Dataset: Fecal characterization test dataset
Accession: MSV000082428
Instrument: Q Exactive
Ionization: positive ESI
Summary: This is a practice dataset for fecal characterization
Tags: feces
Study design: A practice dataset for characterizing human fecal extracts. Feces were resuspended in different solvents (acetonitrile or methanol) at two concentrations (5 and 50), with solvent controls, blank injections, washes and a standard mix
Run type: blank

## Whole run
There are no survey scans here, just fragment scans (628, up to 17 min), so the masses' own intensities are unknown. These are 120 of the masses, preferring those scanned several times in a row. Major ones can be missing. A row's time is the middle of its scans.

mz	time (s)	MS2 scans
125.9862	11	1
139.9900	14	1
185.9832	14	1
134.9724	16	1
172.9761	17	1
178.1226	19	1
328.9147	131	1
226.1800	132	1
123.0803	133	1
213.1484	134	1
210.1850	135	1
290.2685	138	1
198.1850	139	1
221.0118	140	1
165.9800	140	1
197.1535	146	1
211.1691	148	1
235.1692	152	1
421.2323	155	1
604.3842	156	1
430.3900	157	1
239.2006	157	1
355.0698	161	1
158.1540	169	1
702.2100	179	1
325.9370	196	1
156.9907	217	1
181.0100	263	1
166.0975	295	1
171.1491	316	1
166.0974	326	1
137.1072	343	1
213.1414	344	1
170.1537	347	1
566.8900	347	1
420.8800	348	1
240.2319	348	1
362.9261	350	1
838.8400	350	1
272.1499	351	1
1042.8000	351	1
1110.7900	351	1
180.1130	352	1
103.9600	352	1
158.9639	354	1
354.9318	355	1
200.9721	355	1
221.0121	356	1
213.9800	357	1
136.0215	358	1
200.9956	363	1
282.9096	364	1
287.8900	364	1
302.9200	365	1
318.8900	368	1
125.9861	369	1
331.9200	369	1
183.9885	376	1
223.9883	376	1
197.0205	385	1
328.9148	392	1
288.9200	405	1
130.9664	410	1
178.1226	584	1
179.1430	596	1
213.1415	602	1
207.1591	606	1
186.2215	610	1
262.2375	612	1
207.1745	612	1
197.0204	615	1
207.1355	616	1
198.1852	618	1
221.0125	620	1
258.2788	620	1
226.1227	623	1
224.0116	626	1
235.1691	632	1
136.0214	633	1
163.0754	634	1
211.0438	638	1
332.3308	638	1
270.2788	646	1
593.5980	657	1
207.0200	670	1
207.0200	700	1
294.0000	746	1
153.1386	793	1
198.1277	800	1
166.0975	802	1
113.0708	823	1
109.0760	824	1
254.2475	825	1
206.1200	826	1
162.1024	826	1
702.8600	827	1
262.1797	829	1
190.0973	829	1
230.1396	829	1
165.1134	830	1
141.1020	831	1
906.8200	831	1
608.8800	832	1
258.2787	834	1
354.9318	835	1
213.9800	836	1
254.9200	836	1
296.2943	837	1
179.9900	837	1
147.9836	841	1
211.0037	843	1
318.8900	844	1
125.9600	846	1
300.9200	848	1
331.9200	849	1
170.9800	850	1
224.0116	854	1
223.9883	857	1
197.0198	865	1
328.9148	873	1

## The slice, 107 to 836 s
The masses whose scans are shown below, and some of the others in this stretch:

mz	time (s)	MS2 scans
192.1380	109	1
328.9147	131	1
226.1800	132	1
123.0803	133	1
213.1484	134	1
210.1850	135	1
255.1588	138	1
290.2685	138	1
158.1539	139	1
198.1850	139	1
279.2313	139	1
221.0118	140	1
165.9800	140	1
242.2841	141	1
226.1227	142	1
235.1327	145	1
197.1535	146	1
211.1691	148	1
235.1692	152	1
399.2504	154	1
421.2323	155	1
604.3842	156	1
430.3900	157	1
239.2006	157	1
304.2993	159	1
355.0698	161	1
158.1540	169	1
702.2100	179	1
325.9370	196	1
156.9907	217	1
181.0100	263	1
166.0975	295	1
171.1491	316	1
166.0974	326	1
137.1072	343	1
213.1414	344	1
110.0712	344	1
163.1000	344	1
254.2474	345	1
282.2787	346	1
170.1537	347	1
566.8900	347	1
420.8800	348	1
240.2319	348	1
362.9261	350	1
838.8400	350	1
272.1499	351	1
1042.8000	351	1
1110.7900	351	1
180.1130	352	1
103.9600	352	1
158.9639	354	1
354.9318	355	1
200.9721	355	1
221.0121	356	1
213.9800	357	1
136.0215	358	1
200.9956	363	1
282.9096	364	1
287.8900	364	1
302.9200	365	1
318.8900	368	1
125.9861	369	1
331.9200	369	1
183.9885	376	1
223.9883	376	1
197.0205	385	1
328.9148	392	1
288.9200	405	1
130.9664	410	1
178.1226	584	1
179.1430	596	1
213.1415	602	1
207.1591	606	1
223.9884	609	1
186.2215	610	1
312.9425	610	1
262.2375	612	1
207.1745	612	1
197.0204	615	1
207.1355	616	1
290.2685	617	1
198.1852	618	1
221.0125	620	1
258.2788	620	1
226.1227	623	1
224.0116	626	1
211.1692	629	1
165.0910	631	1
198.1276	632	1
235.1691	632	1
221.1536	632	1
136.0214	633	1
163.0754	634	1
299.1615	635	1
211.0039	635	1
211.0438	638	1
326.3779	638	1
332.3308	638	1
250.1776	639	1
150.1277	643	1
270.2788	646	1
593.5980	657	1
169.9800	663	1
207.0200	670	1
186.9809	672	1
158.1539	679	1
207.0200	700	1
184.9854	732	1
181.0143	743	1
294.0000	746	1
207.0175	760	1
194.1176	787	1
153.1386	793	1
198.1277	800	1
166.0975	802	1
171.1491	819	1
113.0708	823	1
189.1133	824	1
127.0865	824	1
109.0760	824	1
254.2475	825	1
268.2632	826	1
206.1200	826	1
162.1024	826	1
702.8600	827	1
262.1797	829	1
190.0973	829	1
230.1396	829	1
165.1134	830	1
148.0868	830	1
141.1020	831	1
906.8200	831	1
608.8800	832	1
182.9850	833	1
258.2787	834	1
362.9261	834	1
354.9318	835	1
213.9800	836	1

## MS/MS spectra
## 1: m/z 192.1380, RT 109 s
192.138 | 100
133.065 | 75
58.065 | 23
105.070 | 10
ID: The ion is C12H18NO+.
Fragment ions: 58.065 = C3H8N+; 105.070 = C8H9+ (loss of C4H9NO); 133.065 = C9H9O+ (loss of C3H9N); 192.138 = C12H18NO+ precursor

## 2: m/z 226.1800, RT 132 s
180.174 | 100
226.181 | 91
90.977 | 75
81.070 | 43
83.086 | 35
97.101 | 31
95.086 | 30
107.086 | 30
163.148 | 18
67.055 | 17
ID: The ion is C13H24NO2+.
Fragment ions: 67.055 = C5H7+; 81.070 = C6H9+; 83.086 = C6H11+; 95.086 = C7H11+; 97.101 = C7H13+; 107.086 = C8H11+; 163.148 = C12H19+ (loss of CH5NO2); 180.174 = C12H22N+ (loss of CH2O2); 226.181 = C13H24NO2+ precursor

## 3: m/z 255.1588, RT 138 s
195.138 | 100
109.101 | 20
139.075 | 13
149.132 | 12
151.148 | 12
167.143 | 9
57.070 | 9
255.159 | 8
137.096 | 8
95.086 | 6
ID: The ion is C14H23O4+.
Fragment ions: 57.070 = C4H9+; 95.086 = C7H11+; 109.101 = C8H13+; 137.096 = C9H13O+; 139.075 = C8H11O2+; 149.132 = C11H17+; 151.148 = C11H19+; 167.143 = C11H19O+ (loss of C3H4O3); 195.138 = C12H19O2+ (loss of C2H4O2); 255.159 = C14H23O4+ precursor

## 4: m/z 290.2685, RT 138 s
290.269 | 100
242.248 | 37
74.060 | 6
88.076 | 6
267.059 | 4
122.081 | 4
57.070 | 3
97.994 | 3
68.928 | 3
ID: The ion is C16H36NO3+. Class: Organonitrogen compounds.
Fragment ions: 57.070 = C4H9+; 74.060 = C3H8NO+; 88.076 = C4H10NO+; 122.081 = C4H12NO3+; 242.248 = C15H32NO+ (loss of CH4O2); 290.269 = C16H36NO3+ precursor
Candidates for C16H36NO3 [M]+, with the chance of each: 0.21 dodecyl-hydroxy-bis(2-hydroxyethyl)azanium, CCCCCCCCCCCC[N+](O)(CCO)CCO; 0.07 CCCCCCCCCCCC[N+](CO)(CO)CCO (in silico); 0.72 something else

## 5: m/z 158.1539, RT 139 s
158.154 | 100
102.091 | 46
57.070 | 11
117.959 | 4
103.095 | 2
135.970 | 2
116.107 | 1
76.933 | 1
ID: Ion C9H20NO+, likely [M+H]+ of C9H19NO; structure open.
Fragment ions: 57.070 = C4H9+; 102.091 = C5H12NO+ (loss of C4H8); 158.154 = C9H20NO+ precursor

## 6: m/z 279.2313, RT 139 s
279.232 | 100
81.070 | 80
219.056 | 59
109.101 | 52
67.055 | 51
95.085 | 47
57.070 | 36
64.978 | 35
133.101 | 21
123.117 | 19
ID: The ion is C18H31O2+. Class: Fatty Acyls.
Fragment ions: 57.070 = C4H9+; 67.055 = C5H7+; 81.070 = C6H9+; 95.085 = C7H11+; 109.101 = C8H13+; 123.117 = C9H15+; 133.101 = C10H13+; 279.232 = C18H31O2+ precursor

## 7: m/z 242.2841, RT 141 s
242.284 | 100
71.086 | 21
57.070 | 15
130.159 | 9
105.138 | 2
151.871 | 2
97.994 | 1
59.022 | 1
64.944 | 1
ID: The ion is C16H36N+. Class: Organonitrogen compounds.
Fragment ions: 57.070 = C4H9+; 71.086 = C5H11+; 130.159 = C8H20N+; 242.284 = C16H36N+ precursor

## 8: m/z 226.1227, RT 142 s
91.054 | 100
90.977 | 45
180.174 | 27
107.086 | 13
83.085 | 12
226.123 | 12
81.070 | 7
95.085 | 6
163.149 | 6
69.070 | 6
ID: The ion is C15H16NO+.
Fragment ions: 69.070 = C5H9+; 81.070 = C6H9+; 83.085 = C6H11+; 91.054 = C7H7+; 95.085 = C7H11+; 107.086 = C8H11+; 226.123 = C15H16NO+ precursor

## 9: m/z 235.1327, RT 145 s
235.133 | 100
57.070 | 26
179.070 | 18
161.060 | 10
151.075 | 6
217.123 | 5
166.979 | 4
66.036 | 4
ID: The ion is C14H19O3+.
Fragment ions: 57.070 = C4H9+; 151.075 = C9H11O2+ (loss of C5H8O); 161.060 = C10H9O2+ (loss of C4H10O); 179.070 = C10H11O3+ (loss of C4H8); 235.133 = C14H19O3+ precursor

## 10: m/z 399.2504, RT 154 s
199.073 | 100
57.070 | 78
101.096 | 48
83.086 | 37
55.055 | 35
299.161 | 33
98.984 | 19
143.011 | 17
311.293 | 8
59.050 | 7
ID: [M+H]+ of C18H39O7P: Tri(butoxyethyl)phosphate, CCCCOCCOP(=O)(OCCOCCCC)OCCOCCCC, or an isomer much like it. Class: Organic phosphoric acids and derivatives.
Fragment ions: 55.055 = C4H7+; 57.070 = C4H9+; 59.050 = C3H7O+; 83.086 = C6H11+; 98.984 = H4O4P+; 101.096 = C6H13O+; 143.011 = C2H8O5P+; 199.073 = C6H16O5P+; 299.161 = C12H28O6P+
Candidates for C18H39O7P [M+H]+, with the chance of each: 0.48 Tri(butoxyethyl)phosphate, CCCCOCCOP(=O)(OCCOCCCC)OCCOCCCC; 0.52 something else

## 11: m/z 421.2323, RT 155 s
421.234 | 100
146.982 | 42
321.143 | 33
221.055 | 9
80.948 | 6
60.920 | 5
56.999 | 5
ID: Elutes with scan 10, and the two masses fit one molecule, C18H39O7P, as [M+H]+ there and [M+Na]+ here. The ion is then C18H39NaO7P+.
Fragment ions: 146.982 = C2H5NaO4P+; 221.055 = C6H15NaO5P+; 321.143 = C12H27NaO6P+; 421.234 = C18H39NaO7P+ precursor

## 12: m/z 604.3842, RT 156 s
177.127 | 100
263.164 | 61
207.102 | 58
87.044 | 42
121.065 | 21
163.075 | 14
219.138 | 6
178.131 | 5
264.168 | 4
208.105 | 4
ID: [M+NH4]+ of C34H50O8: Cc1cc(CCC(=O)OCCOCCOCCOC(=O)CCc2cc(C)c(O)c(C(C)(C)C)c2)cc(C(C)(C)C)c1O, or an isomer much like it. Class: Benzene and substituted derivatives.
Fragment ions: 87.044 = C4H7O2+; 121.065 = C8H9O+; 163.075 = C10H11O2+; 177.127 = C12H17O+; 207.102 = C12H15O3+; 219.138 = C14H19O2+; 263.164 = C16H23O3+
Candidates for C34H50O8 [M+NH4]+, with the chance of each: 0.43 Cc1cc(CCC(=O)OCCOCCOCCOC(=O)CCc2cc(C)c(O)c(C(C)(C)C)c2)cc(C(C)(C)C)c1O; 0.57 something else

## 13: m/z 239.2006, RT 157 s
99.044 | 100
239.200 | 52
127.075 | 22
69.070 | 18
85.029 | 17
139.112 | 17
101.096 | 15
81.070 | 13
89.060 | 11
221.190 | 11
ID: The ion is C15H27O2+.
Fragment ions: 69.070 = C5H9+; 81.070 = C6H9+; 85.029 = C4H5O2+; 99.044 = C5H7O2+; 101.096 = C6H13O+; 127.075 = C7H11O2+; 139.112 = C9H15O+; 221.190 = C15H25O+ (loss of H2O); 239.200 = C15H27O2+ precursor

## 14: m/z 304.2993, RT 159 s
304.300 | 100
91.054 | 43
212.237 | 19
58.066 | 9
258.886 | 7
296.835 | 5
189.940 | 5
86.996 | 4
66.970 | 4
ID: [M]+ of C21H38N: Benzododecinium, CCCCCCCCCCCC[N+](C)(C)Cc1ccccc1, or an isomer much like it. Class: Benzene and substituted derivatives.
Fragment ions: 58.066 = C3H8N+; 91.054 = C7H7+; 212.237 = C14H30N+ (loss of C7H8); 304.300 = C21H38N+ precursor
Candidates for C21H38N [M]+, with the chance of each: 0.47 Benzododecinium, CCCCCCCCCCCC[N+](C)(C)Cc1ccccc1; 0.53 something else

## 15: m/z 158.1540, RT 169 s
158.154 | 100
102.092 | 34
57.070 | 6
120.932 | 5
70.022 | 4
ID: Ion C9H20NO+, likely [M+H]+ of C9H19NO; structure open.
Fragment ions: 57.070 = C4H9+; 102.092 = C5H12NO+ (loss of C4H8); 158.154 = C9H20NO+ precursor

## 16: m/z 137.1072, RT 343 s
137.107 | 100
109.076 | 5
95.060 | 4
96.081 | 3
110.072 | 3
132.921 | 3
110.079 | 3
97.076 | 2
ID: The ion is C8H13N2+.
Fragment ions: 95.060 = C5H7N2+ (loss of C3H6); 96.081 = C6H10N+ (loss of C2H3N); 97.076 = C5H9N2+ (loss of C3H4); 109.076 = C6H9N2+ (loss of C2H4); 137.107 = C8H13N2+ precursor

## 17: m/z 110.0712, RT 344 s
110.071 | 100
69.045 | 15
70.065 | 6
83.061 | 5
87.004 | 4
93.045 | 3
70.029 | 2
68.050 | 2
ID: The ion is C5H8N3+.
Fragment ions: 68.050 = C4H6N+ (loss of CH2N2); 69.045 = C3H5N2+ (loss of C2H3N); 70.065 = C4H8N+ (loss of CN2); 83.061 = C4H7N2+ (loss of HCN); 93.045 = C5H5N2+ (loss of NH3); 110.071 = C5H8N3+ precursor

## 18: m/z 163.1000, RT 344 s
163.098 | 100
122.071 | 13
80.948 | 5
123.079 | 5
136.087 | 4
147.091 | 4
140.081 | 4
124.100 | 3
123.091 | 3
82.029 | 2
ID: The ion is C8H11N4+.
Fragment ions: 122.071 = C6H8N3+ (loss of C2H3N); 123.079 = C6H9N3+•; 123.091 = C7H11N2+ (loss of CN2); 136.087 = C7H10N3+ (loss of HCN); 163.098 = C8H11N4+ precursor

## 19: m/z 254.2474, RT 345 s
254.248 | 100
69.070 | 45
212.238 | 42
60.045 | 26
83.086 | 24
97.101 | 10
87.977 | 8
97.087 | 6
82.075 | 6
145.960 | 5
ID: The ion is C16H32NO+.
Fragment ions: 60.045 = C2H6NO+; 69.070 = C5H9+; 83.086 = C6H11+; 97.101 = C7H13+; 212.238 = C14H30N+ (loss of C2H2O); 254.248 = C16H32NO+ precursor

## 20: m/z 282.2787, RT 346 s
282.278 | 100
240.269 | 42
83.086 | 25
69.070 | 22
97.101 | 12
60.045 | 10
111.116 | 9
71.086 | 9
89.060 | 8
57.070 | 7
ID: The ion is C18H36NO+.
Fragment ions: 57.070 = C4H9+; 60.045 = C2H6NO+; 69.070 = C5H9+; 71.086 = C5H11+; 83.086 = C6H11+; 97.101 = C7H13+; 111.116 = C8H15+; 240.269 = C16H34N+ (loss of C2H2O); 282.278 = C18H36NO+ precursor
Candidates, with the chance of each: 0.26 N-[(E)-hexadec-2-enyl]acetamide, CCCCCCCCCCCCCC=CCNC(C)=O as [M+H]+; 0.08 N-[(2S,3R)-3-hydroxyhexadecan-2-yl]acetamide, CCCCCCCCCCCCCC(O)C(C)NC(C)=O as [M+H-H2O]+; 0.66 something else

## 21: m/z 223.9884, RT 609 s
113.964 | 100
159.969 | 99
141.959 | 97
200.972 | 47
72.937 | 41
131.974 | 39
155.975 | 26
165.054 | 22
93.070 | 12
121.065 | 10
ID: Likely inorganic or metal-containing ion.

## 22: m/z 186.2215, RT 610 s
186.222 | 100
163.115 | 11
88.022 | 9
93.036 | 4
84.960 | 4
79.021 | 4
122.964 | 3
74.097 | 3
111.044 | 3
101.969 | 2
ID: Ion formula probably C12H28N+. This spectrum alone may not be enough to confirm it.

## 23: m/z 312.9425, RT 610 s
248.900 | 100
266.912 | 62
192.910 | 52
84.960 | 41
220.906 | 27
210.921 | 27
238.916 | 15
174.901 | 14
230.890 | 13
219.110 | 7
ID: Likely inorganic or metal-containing ion.

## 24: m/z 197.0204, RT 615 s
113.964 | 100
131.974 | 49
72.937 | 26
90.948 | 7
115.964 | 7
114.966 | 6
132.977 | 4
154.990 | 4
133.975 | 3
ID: Likely inorganic or metal-containing ion.

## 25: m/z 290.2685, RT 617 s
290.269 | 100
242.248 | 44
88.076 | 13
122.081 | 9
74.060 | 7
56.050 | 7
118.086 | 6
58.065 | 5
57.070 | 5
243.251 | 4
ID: [M+H]+ of C16H35NO3; a weak lead is N,N-bis(2-hydroxyethyl)dodecan-1-amine oxide, CCCCCCCCCCCC[N+]([O-])(CCO)CCO or something close to it. Class: Organonitrogen compounds.
Fragment ions: 56.050 = C3H6N+; 57.070 = C4H9+; 58.065 = C3H8N+; 74.060 = C3H8NO+; 88.076 = C4H10NO+; 118.086 = C5H12NO2+; 122.081 = C4H12NO3+; 242.248 = C15H32NO+ (loss of CH4O2); 290.269 = C16H36NO3+ precursor
Candidates for C16H35NO3 [M+H]+, with the chance of each: 0.36 N,N-bis(2-hydroxyethyl)dodecan-1-amine oxide, CCCCCCCCCCCC[N+]([O-])(CCO)CCO; 0.64 something else

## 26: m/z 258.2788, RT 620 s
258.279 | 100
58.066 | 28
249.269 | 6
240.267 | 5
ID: Ion C16H36NO+, likely [M+H]+ of C16H35NO; structure open.
Fragment ions: 58.066 = C3H8N+; 258.279 = C16H36NO+ precursor
Candidates for C16H35NO [M+H]+, with the chance of each: 0.15 1-(dimethylamino)tetradecan-3-ol, CCCCCCCCCCCC(O)CCN(C)C; 0.85 something else

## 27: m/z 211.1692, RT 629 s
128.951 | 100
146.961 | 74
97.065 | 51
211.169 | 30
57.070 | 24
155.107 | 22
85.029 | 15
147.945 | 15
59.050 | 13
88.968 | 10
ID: Ion C13H23O2+, likely [M+H]+ of C13H22O2; structure open. Much of the strong signal is not assigned to this ion.

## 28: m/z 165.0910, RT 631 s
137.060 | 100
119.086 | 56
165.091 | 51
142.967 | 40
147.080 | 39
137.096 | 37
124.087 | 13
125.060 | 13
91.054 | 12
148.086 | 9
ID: Ion C10H13O2+, likely [M+H]+ of C10H12O2; structure open.
Fragment ions: 91.054 = C7H7+ (loss of C3H6O2); 119.086 = C9H11+ (loss of CH2O2); 125.060 = C7H9O2+ (loss of C3H4); 137.060 = C8H9O2+ (loss of C2H4); 137.096 = C9H13O+ (loss of CO); 147.080 = C10H11O+ (loss of H2O); 165.091 = C10H13O2+ precursor
Candidates for C10H12O2 [M+H]+, with the chance of each: 0.13 Thymoquinone, CC1=CC(=O)C(C(C)C)=CC1=O; 0.09 3-methyl-6-propan-2-ylcyclohexa-3,5-diene-1,2-dione, CC1=CC=C(C(C)C)C(=O)C1=O; 0.07 2-methyl-6-propan-2-ylcyclohexa-2,5-diene-1,4-dione, CC1=CC(=O)C=C(C(C)C)C1=O; 0.05 2-ethylidene-4-propan-2-ylcyclopent-4-ene-1,3-dione, CC=C1C(=O)C=C(C(C)C)C1=O; 0.04 2,6-dimethyl-2,3-dihydro-1-benzofuran-4-ol, Cc1cc(O)c2c(c1)OC(C)C2; 0.62 something else

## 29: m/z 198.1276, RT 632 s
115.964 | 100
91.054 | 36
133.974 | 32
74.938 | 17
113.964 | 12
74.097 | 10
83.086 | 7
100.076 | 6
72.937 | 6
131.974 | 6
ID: The ion is C14H16N+. Much of the strong signal is not assigned to this ion.

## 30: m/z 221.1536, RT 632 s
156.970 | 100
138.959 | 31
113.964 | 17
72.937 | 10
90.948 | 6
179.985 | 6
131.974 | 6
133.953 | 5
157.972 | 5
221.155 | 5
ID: Ion formula probably C14H21O2+. This spectrum alone may not be enough to confirm it. Much of the strong signal is not assigned to this ion.

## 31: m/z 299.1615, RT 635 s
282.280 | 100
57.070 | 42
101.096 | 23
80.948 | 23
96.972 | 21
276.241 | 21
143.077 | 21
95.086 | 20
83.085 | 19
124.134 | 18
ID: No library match. No formula scored well.

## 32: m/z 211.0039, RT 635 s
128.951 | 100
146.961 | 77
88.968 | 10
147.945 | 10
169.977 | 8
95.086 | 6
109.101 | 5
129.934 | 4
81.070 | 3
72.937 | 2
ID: Likely inorganic or metal-containing ion.

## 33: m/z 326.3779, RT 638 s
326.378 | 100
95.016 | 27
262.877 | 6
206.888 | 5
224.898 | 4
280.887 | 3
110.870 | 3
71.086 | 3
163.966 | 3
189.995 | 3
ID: Ion formula probably C22H48N+.

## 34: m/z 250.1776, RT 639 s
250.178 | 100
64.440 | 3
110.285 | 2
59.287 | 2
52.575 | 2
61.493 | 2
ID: The ion is C13H25NNaO2+. Another ion of the same compound would help confirm this.

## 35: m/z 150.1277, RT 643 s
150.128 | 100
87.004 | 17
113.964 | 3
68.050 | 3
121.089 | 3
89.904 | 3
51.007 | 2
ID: The ion is C10H16N+.

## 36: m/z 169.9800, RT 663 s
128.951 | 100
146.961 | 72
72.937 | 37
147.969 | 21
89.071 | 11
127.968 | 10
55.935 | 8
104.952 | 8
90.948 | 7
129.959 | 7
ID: Likely inorganic or metal-containing ion.

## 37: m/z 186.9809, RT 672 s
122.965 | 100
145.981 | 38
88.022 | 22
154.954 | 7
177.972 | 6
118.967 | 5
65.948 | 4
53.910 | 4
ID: Likely inorganic or metal-containing ion.

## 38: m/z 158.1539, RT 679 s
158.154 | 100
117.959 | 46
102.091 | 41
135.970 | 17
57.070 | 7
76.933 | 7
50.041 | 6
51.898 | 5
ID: Ion C9H20NO+, likely [M+H]+ of C9H19NO; structure open.

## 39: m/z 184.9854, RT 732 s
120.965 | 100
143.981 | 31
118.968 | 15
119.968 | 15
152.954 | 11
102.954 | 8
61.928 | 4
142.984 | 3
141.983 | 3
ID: Likely inorganic or metal-containing ion.

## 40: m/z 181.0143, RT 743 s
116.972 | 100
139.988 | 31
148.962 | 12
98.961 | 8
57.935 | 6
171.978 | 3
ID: Likely inorganic or metal-containing ion.

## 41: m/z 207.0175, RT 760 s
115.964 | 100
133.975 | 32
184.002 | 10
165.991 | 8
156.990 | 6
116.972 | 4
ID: Likely inorganic or metal-containing ion.

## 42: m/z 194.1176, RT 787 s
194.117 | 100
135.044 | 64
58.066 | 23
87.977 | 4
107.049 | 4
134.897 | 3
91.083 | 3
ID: [M]+ of C11H16NO2; a weak lead is (4-carboxyphenyl)methyl-trimethylazanium, C[N+](C)(C)Cc1ccc(C(=O)O)cc1 or something close to it.
Fragment ions: 58.066 = C3H8N+; 107.049 = C7H7O+ (loss of C4H9NO); 135.044 = C8H7O2+ (loss of C3H9N); 194.117 = C11H16NO2+ precursor
Candidates for C11H16NO2 [M]+, with the chance of each: 0.35 (4-carboxyphenyl)methyl-trimethylazanium, C[N+](C)(C)Cc1ccc(C(=O)O)cc1; 0.06 (3-carboxyphenyl)methyl-trimethylazanium, C[N+](C)(C)Cc1cccc(C(=O)O)c1; 0.59 something else

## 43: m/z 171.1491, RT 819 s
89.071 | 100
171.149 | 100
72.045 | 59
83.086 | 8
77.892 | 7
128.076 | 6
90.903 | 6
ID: Ion C9H19N2O+, likely [M+H]+ of C9H18N2O; structure open.
Fragment ions: 72.045 = C3H6NO+ (loss of C6H13N); 83.086 = C6H11+ (loss of C3H8N2O); 89.071 = C3H9N2O+ (loss of C6H10); 171.149 = C9H19N2O+ precursor
Candidates for C9H18N2O [M+H]+, with the chance of each: 0.14 3-Cyclohexyl-1,1-dimethylurea, CN(C)C(=O)NC1CCCCC1; 0.86 something else

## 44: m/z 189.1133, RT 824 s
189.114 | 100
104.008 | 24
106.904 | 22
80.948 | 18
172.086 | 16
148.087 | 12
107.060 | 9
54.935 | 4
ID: The ion is C10H13N4+. A better scan would help confirm this.

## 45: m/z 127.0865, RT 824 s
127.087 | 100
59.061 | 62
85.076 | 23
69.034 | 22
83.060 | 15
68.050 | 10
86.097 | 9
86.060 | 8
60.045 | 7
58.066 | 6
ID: Ion C6H11N2O+, likely [M+H]+ of C6H10N2O; structure open.
Fragment ions: 58.066 = C3H8N+ (loss of C3H3NO); 59.061 = C2H7N2+ (loss of C4H4O); 60.045 = C2H6NO+ (loss of C4H5N); 68.050 = C4H6N+ (loss of C2H5NO); 69.034 = C4H5O+ (loss of C2H6N2); 83.060 = C4H7N2+ (loss of C2H4O); 85.076 = C4H9N2+ (loss of C2H2O); 86.060 = C4H8NO+ (loss of C2H3N); 127.087 = C6H11N2O+ precursor
Candidates for C6H10N2O [M+H]+, with the chance of each: 0.28 2,4-dimethyl-4,5-dihydro-1H-pyrimidin-6-one, CC1=NC(C)CC(=O)N1; 0.06 2-methyl-1,4,5,6-tetrahydro-1,3-diazepin-7-one, CC1=NCCCC(=O)N1; 0.66 something else

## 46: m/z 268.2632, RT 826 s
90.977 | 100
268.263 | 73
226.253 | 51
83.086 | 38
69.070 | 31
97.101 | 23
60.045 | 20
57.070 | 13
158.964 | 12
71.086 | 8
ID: Ion formula probably C17H34NO+.
Fragment ions: 57.070 = C4H9+; 60.045 = C2H6NO+; 69.070 = C5H9+; 71.086 = C5H11+; 83.086 = C6H11+; 97.101 = C7H13+; 226.253 = C15H32N+ (loss of C2H2O); 268.263 = C17H34NO+ precursor
Candidates for C17H33NO [M+H]+, with the chance of each: 0.20 N-[(E)-pentadec-2-enyl]acetamide, CCCCCCCCCCCCC=CCNC(C)=O; 0.80 something else

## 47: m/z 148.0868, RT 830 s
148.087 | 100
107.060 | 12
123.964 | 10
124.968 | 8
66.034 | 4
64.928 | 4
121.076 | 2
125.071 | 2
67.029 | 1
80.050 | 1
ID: The ion is C8H10N3+. May be an in-source fragment.

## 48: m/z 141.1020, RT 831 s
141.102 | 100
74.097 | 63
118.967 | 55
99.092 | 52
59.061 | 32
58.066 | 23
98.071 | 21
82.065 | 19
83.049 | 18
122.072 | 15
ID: Ion C7H13N2O+, likely [M+H]+ of C7H12N2O; structure open.
Fragment ions: 58.066 = C3H8N+ (loss of C4H5NO); 59.061 = C2H7N2+ (loss of C5H6O); 74.097 = C4H12N+ (loss of C3HNO); 82.065 = C5H8N+ (loss of C2H5NO); 83.049 = C5H7O+ (loss of C2H6N2); 99.092 = C5H11N2+ (loss of C2H2O); 141.102 = C7H13N2O+ precursor

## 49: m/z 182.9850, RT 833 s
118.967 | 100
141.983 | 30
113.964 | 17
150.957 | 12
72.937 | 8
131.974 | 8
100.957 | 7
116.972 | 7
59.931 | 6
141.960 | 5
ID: Likely inorganic or metal-containing ion.

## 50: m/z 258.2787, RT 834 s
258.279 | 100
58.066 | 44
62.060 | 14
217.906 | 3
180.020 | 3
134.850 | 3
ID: Ion C16H36NO+, likely [M+H]+ of C16H35NO; structure open.
Fragment ions: 58.066 = C3H8N+; 62.060 = C2H8NO+; 258.279 = C16H36NO+ precursor

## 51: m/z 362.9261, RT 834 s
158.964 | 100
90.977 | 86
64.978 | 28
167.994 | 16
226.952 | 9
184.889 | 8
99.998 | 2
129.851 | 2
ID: Likely salt cluster ion.

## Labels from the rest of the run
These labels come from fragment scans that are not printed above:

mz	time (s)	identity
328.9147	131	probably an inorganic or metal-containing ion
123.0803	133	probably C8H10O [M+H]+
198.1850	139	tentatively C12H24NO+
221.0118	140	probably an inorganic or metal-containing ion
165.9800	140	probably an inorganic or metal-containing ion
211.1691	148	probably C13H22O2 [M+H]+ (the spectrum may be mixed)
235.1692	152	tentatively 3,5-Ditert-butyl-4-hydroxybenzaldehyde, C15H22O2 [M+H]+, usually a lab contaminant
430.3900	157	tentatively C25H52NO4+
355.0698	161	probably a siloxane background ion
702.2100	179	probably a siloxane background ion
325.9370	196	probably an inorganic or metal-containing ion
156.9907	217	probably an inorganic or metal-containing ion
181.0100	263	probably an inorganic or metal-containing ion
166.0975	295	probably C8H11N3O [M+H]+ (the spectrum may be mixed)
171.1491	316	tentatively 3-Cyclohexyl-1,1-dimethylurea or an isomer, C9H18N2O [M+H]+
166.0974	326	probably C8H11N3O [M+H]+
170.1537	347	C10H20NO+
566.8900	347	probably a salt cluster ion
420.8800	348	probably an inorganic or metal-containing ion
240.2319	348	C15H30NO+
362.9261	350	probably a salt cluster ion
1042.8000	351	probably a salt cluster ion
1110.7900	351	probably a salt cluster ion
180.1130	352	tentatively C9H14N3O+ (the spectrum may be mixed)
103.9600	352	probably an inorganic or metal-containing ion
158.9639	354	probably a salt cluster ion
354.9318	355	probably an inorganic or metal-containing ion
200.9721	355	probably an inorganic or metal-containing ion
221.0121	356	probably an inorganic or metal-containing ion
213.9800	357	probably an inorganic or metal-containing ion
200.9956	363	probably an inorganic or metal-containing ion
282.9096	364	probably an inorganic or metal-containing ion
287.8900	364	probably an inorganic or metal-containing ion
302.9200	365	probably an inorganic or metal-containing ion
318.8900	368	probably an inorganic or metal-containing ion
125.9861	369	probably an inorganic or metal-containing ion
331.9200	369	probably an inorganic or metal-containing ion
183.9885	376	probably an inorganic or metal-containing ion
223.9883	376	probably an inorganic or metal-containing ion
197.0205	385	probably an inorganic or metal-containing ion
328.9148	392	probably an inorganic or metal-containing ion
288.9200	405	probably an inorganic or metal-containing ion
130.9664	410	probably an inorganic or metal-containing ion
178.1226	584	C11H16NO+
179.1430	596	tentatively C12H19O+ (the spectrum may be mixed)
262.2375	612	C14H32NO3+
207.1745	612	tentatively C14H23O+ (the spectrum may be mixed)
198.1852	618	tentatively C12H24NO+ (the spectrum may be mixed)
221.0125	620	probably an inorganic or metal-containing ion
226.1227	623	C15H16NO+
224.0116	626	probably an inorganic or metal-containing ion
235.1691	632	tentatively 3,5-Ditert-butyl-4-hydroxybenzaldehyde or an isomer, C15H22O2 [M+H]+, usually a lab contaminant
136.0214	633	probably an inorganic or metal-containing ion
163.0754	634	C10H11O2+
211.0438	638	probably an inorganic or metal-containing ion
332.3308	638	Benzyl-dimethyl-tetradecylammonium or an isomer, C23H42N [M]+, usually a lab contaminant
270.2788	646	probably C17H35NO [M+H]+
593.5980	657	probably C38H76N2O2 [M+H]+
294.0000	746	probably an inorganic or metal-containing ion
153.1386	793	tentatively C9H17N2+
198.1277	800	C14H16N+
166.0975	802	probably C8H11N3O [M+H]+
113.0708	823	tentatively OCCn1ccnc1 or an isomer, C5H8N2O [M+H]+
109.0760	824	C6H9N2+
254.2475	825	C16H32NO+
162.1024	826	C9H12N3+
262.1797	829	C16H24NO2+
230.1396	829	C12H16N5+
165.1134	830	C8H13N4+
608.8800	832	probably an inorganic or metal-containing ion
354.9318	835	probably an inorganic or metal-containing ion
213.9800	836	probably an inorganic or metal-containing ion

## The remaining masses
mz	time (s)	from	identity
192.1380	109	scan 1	C12H18NO+
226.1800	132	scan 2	C13H24NO2+
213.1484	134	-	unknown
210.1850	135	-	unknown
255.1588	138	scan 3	C14H23O4+
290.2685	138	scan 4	C16H36NO3+
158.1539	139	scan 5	probably C9H19NO [M+H]+
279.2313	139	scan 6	C18H31O2+
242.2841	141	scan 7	C16H36N+
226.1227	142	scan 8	C15H16NO+
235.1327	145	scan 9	C14H19O3+
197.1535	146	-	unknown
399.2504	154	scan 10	Tri(butoxyethyl)phosphate or an isomer, C18H39O7P [M+H]+, usually a lab contaminant
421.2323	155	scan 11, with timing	probably [M+Na]+ of the molecule that gives 399.2504 (Tri(butoxyethyl)phosphate or an isomer), usually a lab contaminant
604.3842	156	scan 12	Cc1cc(CCC(=O)OCCOCCOCCOC(=O)CCc2cc(C)c(O)c(C(C)(C)C)c2)cc(C(C)(C)C)c1O or an isomer, C34H50O8 [M+NH4]+, usually a lab contaminant
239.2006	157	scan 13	C15H27O2+
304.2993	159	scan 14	Benzododecinium or an isomer, C21H38N [M]+, usually a lab contaminant
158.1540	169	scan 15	probably C9H19NO [M+H]+
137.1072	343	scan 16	C8H13N2+
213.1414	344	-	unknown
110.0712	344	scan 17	C5H8N3+
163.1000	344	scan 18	C8H11N4+
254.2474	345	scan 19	C16H32NO+
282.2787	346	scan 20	C18H36NO+
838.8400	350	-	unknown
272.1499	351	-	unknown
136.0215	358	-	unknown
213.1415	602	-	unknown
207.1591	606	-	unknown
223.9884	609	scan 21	probably an inorganic or metal-containing ion
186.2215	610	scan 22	tentatively C12H28N+
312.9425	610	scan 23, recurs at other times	probably an inorganic or metal-containing ion (perhaps background, or a peak's tail)
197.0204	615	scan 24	probably an inorganic or metal-containing ion
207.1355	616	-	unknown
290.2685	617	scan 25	tentatively N,N-bis(2-hydroxyethyl)dodecan-1-amine oxide or an isomer, C16H35NO3 [M+H]+, usually a lab contaminant
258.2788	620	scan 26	probably C16H35NO [M+H]+
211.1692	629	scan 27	probably C13H22O2 [M+H]+ (the spectrum may be mixed)
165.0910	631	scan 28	probably C10H12O2 [M+H]+
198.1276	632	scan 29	probably C14H16N+ (the spectrum may be mixed)
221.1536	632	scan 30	tentatively C14H21O2+ (the spectrum may be mixed)
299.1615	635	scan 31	unknown
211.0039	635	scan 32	probably an inorganic or metal-containing ion
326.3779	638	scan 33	tentatively C22H48N+
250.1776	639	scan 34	probably C13H25NNaO2+
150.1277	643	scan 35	probably C10H16N+
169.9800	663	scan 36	probably an inorganic or metal-containing ion
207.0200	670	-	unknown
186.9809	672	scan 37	probably an inorganic or metal-containing ion
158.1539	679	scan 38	probably C9H19NO [M+H]+
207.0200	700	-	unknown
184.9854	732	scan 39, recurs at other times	probably an inorganic or metal-containing ion (perhaps background, or a peak's tail)
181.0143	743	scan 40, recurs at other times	probably an inorganic or metal-containing ion (perhaps background, or a peak's tail)
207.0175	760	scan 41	probably an inorganic or metal-containing ion
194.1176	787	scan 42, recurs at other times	tentatively (4-carboxyphenyl)methyl-trimethylazanium or an isomer, C11H16NO2 [M]+, usually a lab contaminant (perhaps background, or a peak's tail)
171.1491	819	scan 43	probably C9H18N2O [M+H]+
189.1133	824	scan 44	probably C10H13N4+
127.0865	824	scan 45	probably C6H10N2O [M+H]+
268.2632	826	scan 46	tentatively C17H34NO+
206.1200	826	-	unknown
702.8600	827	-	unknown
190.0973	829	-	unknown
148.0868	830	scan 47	probably C8H10N3+
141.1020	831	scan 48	probably C7H12N2O [M+H]+
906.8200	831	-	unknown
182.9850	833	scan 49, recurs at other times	probably an inorganic or metal-containing ion (perhaps background, or a peak's tail)
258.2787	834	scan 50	probably C16H35NO [M+H]+
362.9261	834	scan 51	probably a salt cluster ion

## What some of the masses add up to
- At 154 s, 2 masses probably come from one molecule, Tri(butoxyethyl)phosphate or an isomer (C18H39O7P), usually a lab contaminant: 399.2504 [M+H]+ and 421.2323 [M+Na]+.